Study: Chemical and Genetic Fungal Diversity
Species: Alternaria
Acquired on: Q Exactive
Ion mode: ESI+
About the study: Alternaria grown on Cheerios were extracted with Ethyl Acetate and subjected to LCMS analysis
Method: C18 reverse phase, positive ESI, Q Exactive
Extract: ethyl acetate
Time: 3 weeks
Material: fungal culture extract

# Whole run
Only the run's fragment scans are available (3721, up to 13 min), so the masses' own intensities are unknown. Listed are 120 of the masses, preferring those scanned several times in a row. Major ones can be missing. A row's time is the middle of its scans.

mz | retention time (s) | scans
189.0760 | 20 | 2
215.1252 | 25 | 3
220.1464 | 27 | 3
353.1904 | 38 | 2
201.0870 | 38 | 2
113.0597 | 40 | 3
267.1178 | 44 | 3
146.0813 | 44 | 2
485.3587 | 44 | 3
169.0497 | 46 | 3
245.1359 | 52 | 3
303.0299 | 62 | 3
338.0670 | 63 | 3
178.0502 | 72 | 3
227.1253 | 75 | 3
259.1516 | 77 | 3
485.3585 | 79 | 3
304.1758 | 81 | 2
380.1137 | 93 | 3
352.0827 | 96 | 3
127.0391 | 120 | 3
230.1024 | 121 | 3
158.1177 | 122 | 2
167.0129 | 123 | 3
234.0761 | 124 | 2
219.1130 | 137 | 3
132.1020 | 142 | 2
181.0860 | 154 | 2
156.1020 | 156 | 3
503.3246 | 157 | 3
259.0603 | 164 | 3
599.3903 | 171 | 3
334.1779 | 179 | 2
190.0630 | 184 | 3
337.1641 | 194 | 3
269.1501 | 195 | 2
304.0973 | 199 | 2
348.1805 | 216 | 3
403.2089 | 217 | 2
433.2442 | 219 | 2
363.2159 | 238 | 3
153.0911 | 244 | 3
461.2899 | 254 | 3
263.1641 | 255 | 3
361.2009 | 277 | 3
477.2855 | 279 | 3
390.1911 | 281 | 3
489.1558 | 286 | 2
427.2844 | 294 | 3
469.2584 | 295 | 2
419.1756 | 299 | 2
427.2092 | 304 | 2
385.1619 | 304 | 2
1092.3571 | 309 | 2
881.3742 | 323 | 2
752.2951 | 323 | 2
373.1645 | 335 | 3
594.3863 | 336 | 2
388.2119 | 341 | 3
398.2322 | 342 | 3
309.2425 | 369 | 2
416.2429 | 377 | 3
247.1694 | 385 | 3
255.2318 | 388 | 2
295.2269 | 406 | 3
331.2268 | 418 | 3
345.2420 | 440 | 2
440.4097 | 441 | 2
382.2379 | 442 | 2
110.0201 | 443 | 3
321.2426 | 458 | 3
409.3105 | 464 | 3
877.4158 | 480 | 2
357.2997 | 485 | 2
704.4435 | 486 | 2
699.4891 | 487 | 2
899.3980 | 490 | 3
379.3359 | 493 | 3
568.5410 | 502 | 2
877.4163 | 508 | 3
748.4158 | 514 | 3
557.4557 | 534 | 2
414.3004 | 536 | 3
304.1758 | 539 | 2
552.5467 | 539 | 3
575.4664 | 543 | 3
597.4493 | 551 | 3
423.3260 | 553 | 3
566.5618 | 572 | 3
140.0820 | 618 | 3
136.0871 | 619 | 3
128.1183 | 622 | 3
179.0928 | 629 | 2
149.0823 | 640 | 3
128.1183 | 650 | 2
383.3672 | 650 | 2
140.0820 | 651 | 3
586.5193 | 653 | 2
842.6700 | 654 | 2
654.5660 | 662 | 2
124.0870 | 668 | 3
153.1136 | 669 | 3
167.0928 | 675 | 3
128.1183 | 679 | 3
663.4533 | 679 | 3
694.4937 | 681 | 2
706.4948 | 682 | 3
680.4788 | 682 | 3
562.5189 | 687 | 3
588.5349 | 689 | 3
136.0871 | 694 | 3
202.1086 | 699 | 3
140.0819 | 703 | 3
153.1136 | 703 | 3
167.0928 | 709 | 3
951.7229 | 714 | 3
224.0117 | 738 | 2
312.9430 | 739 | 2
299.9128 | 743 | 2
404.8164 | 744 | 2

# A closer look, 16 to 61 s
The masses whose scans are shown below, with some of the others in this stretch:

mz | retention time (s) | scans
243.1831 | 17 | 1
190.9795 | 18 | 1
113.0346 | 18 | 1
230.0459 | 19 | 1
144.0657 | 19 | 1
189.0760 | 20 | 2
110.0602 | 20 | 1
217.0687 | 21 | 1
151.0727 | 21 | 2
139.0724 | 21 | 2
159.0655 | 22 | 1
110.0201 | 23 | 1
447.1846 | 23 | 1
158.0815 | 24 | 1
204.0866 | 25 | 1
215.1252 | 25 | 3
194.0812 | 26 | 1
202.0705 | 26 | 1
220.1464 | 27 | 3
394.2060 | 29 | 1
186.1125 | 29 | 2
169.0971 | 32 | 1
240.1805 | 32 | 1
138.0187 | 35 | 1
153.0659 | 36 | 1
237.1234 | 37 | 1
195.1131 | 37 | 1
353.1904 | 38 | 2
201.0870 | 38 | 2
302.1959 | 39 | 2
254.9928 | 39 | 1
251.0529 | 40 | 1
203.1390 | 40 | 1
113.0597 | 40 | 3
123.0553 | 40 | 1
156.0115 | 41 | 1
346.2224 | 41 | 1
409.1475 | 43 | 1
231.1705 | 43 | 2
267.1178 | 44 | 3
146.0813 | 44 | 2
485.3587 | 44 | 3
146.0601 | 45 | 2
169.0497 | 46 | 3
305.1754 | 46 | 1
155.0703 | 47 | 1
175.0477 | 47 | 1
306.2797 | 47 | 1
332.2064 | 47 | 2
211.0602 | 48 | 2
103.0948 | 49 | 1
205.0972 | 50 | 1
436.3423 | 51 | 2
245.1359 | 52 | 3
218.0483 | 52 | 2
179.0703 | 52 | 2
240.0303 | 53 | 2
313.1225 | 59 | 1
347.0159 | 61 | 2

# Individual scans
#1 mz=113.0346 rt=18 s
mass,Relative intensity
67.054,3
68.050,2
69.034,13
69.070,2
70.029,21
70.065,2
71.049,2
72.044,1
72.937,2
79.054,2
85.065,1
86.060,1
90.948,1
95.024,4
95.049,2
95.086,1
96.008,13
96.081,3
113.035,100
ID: Likely formula C4H4N2O2 ([M+H]+, ion C4H5N2O2+). Estimated probability 1.00.
Peak assignments: 70.029 C3H4NO+ (HNCO lost); 95.024 C4H3N2O+ (H2O lost); 96.008 C4H2NO2+ (NH3 lost); 113.035 C4H5N2O2+ precursor
Ranked candidates for C4H4N2O2 [M+H]+: Uracil, O=c1cc[nH]c(=O)[nH]1 (0.26); 4-iminooxazin-3-one, N=c1cco[nH]c1=O (0.06); none of these (0.68)

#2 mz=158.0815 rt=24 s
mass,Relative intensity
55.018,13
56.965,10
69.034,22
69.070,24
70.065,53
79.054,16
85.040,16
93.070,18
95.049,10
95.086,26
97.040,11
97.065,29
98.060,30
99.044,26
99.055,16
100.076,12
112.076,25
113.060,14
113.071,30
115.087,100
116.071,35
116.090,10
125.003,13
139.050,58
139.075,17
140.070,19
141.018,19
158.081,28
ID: Likely formula C7H11NO3 ([M+H]+, ion C7H12NO3+).

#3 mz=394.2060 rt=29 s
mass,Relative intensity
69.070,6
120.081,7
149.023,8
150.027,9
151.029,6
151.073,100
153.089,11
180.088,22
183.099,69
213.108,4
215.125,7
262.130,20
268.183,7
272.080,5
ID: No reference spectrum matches. No formula scored well. By mass alone: 120.081 C8H10N+, 69.070 C5H9+.

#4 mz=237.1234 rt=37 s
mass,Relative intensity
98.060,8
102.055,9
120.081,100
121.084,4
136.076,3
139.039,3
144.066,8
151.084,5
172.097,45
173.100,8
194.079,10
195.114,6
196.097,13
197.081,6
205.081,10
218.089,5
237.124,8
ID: Likely formula C12H16N2O3 ([M+H]+, ion C12H17N2O3+). Estimated probability 0.97.
Peak assignments: 98.060 C5H8NO+ (C7H9NO2 lost); 102.055 C4H8NO2+ (C8H9NO lost); 120.081 C8H10N+ (C4H7NO3 lost); 144.066 C6H10NO3+ (C6H7N lost); 172.097 C8H14NO3+ (C4H3N lost); 195.114 C10H15N2O2+ (C2H2O lost); 196.097 C10H14NO3+ (C2H3N lost); 237.124 C12H17N2O3+ precursor

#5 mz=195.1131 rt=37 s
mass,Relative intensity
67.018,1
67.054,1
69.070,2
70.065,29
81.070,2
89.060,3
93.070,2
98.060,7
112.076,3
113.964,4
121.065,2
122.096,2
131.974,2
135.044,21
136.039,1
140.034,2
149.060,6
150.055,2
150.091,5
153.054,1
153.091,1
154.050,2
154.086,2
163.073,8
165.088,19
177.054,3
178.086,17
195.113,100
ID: Best ion formula, uncertain: C10H15N2O2+. Estimated probability 0.78.
Peak assignments: 67.018 C4H3O+ (C6H12N2O lost); 67.054 C5H7+ (C5H8N2O2 lost); 69.070 C5H9+ (C5H6N2O2 lost); 70.065 C4H8N+ (C6H7NO2 lost); 81.070 C6H9+ (C4H6N2O2 lost); 93.070 C7H9+ (C3H6N2O2 lost); 98.060 C5H8NO+ (C5H7NO lost); 112.076 C6H10NO+ (C4H5NO lost); 121.065 C8H9O+ (C2H6N2O lost); 122.096 C8H12N+ (C2H3NO2 lost); 135.044 C8H7O2+ (C2H8N2 lost); 136.039 C7H6NO2+ (C3H9N lost); 149.060 C9H9O2+ (CH6N2 lost); 150.055 C8H8NO2+ (C2H7N lost); 150.091 C9H12NO+ (CH3NO lost); 153.091 C9H13O2+ (CH2N2 lost); 154.086 C8H12NO2+ (C2H3N lost); 178.086 C10H12NO2+ (NH3 lost); 195.113 C10H15N2O2+ precursor
Ranked candidates for C10H14N2O2 [M+H]+: O=C1C2CCCN2C(=O)C2CCCN12 (0.22); C=CCC1NC(=O)C2CCCN2C1=O (0.05); none of these (0.73)

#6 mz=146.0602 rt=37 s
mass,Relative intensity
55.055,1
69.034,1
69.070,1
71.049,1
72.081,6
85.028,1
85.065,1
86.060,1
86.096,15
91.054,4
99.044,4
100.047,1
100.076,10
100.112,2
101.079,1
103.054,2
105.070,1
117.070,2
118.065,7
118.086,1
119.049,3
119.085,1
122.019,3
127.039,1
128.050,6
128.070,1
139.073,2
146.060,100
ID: Composition C9H8NO+; not identified further. This scan alone may not settle the call.

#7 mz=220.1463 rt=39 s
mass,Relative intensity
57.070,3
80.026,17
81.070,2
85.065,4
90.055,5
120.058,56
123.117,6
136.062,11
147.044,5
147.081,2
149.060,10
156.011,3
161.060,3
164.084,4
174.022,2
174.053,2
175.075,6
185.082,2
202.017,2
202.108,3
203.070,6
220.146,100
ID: Likely formula C11H22ClNO ([M+H]+, ion C11H23ClNO+). Estimated probability 0.82.
Peak assignments: 57.070 C4H9+ (C7H14ClNO lost); 80.026 C2H7ClN+ (C9H16O lost); 85.065 C5H9O+ (C6H14ClN lost); 120.058 C5H11ClN+ (C6H12O lost); 123.117 C9H15+; 164.084 C7H15ClNO+ (C4H8 lost); 220.146 C11H23ClNO+ precursor
Ranked candidates for C11H22ClNO [M+H]+: CC1(C)CC(O)CC(C)(C)N1CCCl (in silico) (0.21); none of these (0.79)

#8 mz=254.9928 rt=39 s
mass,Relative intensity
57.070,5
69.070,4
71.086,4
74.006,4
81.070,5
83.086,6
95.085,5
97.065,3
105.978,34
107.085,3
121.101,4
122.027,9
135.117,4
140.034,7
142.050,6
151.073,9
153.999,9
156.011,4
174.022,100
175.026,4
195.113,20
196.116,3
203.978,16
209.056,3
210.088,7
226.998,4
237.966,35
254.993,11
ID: Likely formula C6H10N2O3S3 ([M+H]+, ion C6H11N2O3S3+). Estimated probability 0.73.
Peak assignments: 57.070 C4H9+ (C2H2N2O3S3 lost); 69.070 C5H9+ (CH2N2O3S3 lost); 74.006 C2H4NS+ (C4H7NO3S2 lost); 81.070 C6H9+ (H2N2O3S3 lost); 83.086 C6H11+ (N2O3S3 lost); 105.978 C2H4NS2+ (C4H7NO3S lost); 122.027 C3H8NO2S+ (C3H3NOS2 lost); 140.034 C6H6NO3+; 153.999 C3H8NO2S2+ (C3H3NOS lost); 174.022 C6H8NO3S+ (H3NS2 lost); 203.978 C6H6NO3S2+; 226.998 C5H11N2O2S3+ (CO lost); 237.966 C6H8NO3S3+ (NH3 lost); 254.993 C6H11N2O3S3+ precursor
Ranked candidates for C6H10N2O3S3 [M+H]+: NC1CSSSCC(C(=O)O)NC1=O (in silico) (0.11); none of these (0.89)

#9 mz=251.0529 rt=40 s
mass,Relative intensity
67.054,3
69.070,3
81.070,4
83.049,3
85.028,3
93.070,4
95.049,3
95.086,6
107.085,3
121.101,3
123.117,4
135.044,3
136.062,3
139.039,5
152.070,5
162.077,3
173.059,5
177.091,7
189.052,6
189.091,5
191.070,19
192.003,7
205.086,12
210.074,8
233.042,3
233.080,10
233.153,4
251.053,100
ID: Likely formula C10H12O6 ([M+Na]+, ion C10H12NaO6+).

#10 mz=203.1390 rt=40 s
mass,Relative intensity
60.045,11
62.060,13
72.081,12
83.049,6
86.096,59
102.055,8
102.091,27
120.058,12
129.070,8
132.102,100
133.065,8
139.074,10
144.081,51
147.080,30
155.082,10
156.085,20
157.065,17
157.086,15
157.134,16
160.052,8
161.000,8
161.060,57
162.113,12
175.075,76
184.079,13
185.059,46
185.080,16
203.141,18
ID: Likely formula C9H18N2O3 ([M+H]+, ion C9H19N2O3+).

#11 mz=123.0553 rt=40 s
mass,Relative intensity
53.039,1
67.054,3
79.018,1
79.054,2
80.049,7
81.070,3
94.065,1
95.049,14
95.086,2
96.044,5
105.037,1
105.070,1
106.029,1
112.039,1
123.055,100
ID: Composition C6H7N2O+; not identified further.

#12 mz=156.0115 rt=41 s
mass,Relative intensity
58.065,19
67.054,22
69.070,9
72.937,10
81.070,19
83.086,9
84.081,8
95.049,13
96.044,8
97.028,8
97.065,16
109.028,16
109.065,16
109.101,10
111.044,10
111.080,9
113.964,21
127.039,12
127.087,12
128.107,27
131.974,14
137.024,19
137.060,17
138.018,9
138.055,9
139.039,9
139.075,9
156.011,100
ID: Composition C6H6NO2S+; not identified further. This ion alone may not settle the call.

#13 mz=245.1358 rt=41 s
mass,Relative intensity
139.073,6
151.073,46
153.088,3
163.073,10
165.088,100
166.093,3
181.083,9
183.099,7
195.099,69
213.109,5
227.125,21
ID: Likely formula C8H16N6O3 ([M+H]+, ion C8H17N6O3+). Estimated probability 0.70.
Peak assignments: 163.073 C6H7N6+; 165.088 C6H9N6+; 181.083 C6H9N6O+; 183.099 C6H11N6O+ (C2H6O2 lost); 195.099 C7H11N6O+; 213.109 C7H13N6O2+ (CH4O lost); 227.125 C8H15N6O2+ (H2O lost)

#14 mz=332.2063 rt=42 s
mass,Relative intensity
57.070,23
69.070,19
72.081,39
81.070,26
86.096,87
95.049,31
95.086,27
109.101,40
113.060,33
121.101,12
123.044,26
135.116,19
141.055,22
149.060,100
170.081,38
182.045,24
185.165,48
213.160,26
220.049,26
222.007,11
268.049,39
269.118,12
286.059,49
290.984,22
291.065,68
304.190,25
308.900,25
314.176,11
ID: Best ion formula, uncertain: C16H30NO6+. This scan alone may not settle the call. Estimated probability 0.79.
Peak assignments: 57.070 C4H9+; 69.070 C5H9+; 72.081 C4H10N+; 81.070 C6H9+; 86.096 C5H12N+; 95.049 C6H7O+; 95.086 C7H11+; 109.101 C8H13+; 113.060 C6H9O2+; 121.101 C9H13+; 123.044 C7H7O2+; 135.116 C10H15+ (C6H15NO6 lost); 141.055 C7H9O3+ (C9H21NO3 lost); 149.060 C9H9O2+; 170.081 C8H12NO3+ (C8H18O3 lost); 182.045 C8H8NO4+

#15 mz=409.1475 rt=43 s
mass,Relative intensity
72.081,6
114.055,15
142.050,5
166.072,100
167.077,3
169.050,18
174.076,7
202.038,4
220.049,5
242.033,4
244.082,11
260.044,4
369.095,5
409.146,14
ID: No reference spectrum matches. No formula scored well. By mass alone: 174.076 C7H12NO4+, 169.050 C8H9O4+, 166.072 C6H8N5O+, 114.055 C5H8NO2+, 72.081 C4H10N+.

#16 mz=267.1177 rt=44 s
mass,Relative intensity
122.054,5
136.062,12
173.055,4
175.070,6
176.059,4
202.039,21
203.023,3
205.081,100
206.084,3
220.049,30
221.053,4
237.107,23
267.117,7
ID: Likely formula C8H16N6O3 ([M+Na]+, ion C8H16N6NaO3+). Estimated probability 0.75.
Peak assignments: 136.062 C5H6N5+; 205.081 C6H10N6NaO+ (C2H6O2 lost); 237.107 C7H14N6NaO2+ (CH2O lost); 267.117 C8H16N6NaO3+ precursor
Ranked candidates for C8H16N6O3 [M+Na]+: COCN(COC)c1nc(N)nc(NCO)n1 (0.47); COCNc1nc(NCO)nc(NCOC)n1 (0.10); COCNc1nc(N)nc(N(CO)COC)n1 (0.05); none of these (0.38)

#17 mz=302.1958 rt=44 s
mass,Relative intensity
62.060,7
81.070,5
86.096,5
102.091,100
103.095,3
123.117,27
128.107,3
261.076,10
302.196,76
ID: [M+H]+ of C15H27NO5; best candidate, uncertain: CC1(C)CC(OC(=O)CCC(=O)O)CC(C)(C)N1CCO. Estimated probability 0.64.
Peak assignments: 62.060 C2H8NO+; 81.070 C6H9+; 86.096 C5H12N+; 102.091 C5H12NO+; 123.117 C9H15+ (C6H13NO5 lost); 302.196 C15H28NO5+ precursor
Ranked candidates for C15H27NO5 [M+H]+: CC1(C)CC(OC(=O)CCC(=O)O)CC(C)(C)N1CCO (0.64); CC1(C)CC(O)CC(C)(C)N1CCOC(=O)CCC(=O)O (0.05); CCON1C(C)(C)CC(OC(=O)CCC(=O)O)CC1(C)C (0.04); CC(O)N1C(C)(C)CC(OC(=O)CCC(=O)O)CC1(C)C (0.03); none of these (0.24)

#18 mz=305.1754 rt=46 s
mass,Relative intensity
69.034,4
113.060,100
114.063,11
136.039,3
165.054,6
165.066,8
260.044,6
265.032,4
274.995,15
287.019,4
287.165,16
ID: Likely formula C18H24O4 ([M+H]+, ion C18H25O4+). This scan alone may not settle the call. Estimated probability 0.81.
Peak assignments: 113.060 C6H9O2+ (C12H16O2 lost); 165.054 C9H9O3+ (C9H16O lost); 287.165 C18H23O3+ (H2O lost)

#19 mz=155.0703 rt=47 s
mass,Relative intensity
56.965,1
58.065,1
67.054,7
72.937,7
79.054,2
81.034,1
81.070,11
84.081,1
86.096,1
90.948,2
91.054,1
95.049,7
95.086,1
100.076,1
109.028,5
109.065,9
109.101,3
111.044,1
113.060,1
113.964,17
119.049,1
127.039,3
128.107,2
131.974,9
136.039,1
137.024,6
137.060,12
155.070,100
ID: Likely formula C8H10O3 ([M+H]+, ion C8H11O3+). Estimated probability 0.76.
Peak assignments: 67.054 C5H7+ (C3H4O3 lost); 79.054 C6H7+ (C2H4O3 lost); 81.034 C5H5O+ (C3H6O2 lost); 81.070 C6H9+ (C2H2O3 lost); 91.054 C7H7+ (CH2O2 + H2O lost); 95.049 C6H7O+ (C2H4O2 lost); 109.028 C6H5O2+ (C2H6O lost); 109.065 C7H9O+ (CH2O2 lost); 111.044 C6H7O2+ (C2H4O lost); 113.060 C6H9O2+ (C2H2O lost); 119.049 C8H7O+ (2 H2O lost); 127.039 C6H7O3+ (C2H4 lost); 137.060 C8H9O2+ (H2O lost); 155.070 C8H11O3+ precursor

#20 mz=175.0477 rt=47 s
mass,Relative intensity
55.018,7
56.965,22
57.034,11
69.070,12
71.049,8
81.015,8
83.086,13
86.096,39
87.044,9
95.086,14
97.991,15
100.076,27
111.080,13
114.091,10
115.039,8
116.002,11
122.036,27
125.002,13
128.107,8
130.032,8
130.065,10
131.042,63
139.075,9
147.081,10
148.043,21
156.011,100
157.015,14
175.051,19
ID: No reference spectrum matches. No formula scored well. By mass alone: 115.039 C5H7O3+, 71.049 C4H7O+, 57.034 C3H5O+, 55.018 C3H3O+.

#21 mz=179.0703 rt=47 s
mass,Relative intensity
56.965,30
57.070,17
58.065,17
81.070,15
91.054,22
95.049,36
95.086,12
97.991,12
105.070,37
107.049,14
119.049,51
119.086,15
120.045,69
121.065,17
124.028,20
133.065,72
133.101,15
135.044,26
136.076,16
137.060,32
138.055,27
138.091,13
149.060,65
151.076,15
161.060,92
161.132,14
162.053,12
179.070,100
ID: Likely formula C10H10O3 ([M+H]+, ion C10H11O3+). Estimated probability 0.88.
Peak assignments: 81.070 C6H9+ (C4H2O3 lost); 91.054 C7H7+ (C3H4O3 lost); 95.049 C6H7O+ (C4H4O2 lost); 95.086 C7H11+ (C3O3 lost); 105.070 C8H9+ (C2H2O3 lost); 107.049 C7H7O+ (C3H4O2 lost); 119.049 C8H7O+ (C2H4O2 lost); 121.065 C8H9O+ (C2H2O2 lost); 133.065 C9H9O+ (CH2O2 lost); 135.044 C8H7O2+ (C2H4O lost); 137.060 C8H9O2+ (C2H2O lost); 149.060 C9H9O2+ (CH2O lost); 151.076 C9H11O2+ (CO lost); 161.060 C10H9O2+ (H2O lost); 179.070 C10H11O3+ precursor

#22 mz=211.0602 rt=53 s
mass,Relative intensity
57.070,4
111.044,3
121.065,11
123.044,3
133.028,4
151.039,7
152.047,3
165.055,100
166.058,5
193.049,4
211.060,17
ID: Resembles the [M+H]+ spectrum of methyl 4,6-dihydroxy-2,3-dimethylbenzoate (COC(=O)c1c(O)cc(O)c(C)c1C, m/z 197.0808); the precursor differs by +O -H2. Formula C10H10O5, [M+H]+. The scaffold is a hypothesis.
Peak assignments: 123.044 C7H7O2+ (C3H4O3 lost); 151.039 C8H7O3+ (C2H4O2 lost); 165.055 C9H9O3+ (CH2O2 lost); 211.060 C10H11O5+ precursor

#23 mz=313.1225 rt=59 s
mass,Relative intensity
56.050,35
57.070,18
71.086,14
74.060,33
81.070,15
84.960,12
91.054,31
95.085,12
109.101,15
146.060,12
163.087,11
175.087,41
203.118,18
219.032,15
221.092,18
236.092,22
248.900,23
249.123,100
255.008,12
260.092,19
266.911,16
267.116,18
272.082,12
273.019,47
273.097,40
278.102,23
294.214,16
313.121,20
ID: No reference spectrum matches. No formula scored well. Precursor loses CH2O2 to 267.116. By mass alone: 109.101 C8H13+, 95.085 C7H11+, 91.054 C7H7+, 81.070 C6H9+, 74.060 C3H8NO+, 71.086 C5H11+, 57.070 C4H9+, 56.050 C3H6N+.

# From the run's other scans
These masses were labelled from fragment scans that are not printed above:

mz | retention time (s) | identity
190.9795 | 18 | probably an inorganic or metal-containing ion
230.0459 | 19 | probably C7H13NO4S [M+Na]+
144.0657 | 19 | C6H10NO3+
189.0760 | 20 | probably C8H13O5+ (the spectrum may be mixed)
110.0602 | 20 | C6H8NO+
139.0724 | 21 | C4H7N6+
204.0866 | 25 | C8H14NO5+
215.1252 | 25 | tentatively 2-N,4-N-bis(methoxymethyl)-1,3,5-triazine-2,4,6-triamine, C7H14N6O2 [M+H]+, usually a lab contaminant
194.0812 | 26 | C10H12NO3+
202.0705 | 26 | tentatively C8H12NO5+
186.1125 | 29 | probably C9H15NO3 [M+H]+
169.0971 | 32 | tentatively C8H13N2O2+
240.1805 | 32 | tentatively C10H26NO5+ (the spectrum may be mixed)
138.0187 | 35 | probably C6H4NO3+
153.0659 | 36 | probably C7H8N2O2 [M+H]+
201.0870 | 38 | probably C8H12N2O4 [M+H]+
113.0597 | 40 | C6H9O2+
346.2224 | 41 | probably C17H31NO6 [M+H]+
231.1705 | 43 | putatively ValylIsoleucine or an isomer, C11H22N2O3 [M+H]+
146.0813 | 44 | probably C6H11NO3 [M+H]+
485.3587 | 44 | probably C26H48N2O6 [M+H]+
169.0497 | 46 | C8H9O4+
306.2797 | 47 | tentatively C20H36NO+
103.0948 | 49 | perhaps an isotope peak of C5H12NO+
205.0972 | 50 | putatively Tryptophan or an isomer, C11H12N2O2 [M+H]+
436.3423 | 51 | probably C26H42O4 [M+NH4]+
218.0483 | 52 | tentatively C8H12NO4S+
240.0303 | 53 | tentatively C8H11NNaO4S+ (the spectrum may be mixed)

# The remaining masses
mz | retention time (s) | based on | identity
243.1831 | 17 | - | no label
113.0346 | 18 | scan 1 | probably C4H4N2O2 [M+H]+
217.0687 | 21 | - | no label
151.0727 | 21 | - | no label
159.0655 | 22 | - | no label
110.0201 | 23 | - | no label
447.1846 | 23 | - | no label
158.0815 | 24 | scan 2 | probably C7H11NO3 [M+H]+
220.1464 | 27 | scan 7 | probably C11H22ClNO [M+H]+
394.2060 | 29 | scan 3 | no label
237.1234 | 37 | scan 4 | probably C12H16N2O3 [M+H]+
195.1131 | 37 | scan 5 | tentatively C10H15N2O2+
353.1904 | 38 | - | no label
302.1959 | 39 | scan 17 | tentatively CC1(C)CC(OC(=O)CCC(=O)O)CC(C)(C)N1CCO, C15H27NO5 [M+H]+, usually a lab contaminant
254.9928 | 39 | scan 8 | probably C6H10N2O3S3 [M+H]+
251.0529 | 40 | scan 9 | probably C10H12O6 [M+Na]+
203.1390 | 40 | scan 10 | probably C9H18N2O3 [M+H]+
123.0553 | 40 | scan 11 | probably C6H7N2O+
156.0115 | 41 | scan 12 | probably C6H6NO2S+
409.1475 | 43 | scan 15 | no label
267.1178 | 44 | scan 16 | probably C8H16N6O3 [M+Na]+
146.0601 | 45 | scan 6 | probably C9H8NO+
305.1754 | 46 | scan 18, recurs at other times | probably C18H24O4 [M+H]+ (perhaps background, or a peak's tail)
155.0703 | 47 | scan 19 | probably C8H10O3 [M+H]+
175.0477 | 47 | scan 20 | no label
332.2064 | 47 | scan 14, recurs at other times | tentatively C16H30NO6+ (perhaps background, or a peak's tail)
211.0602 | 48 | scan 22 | probably C10H10O5 [M+H]+
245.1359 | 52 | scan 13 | probably C8H16N6O3 [M+H]+
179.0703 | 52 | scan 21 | probably C10H10O3 [M+H]+
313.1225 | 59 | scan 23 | no label
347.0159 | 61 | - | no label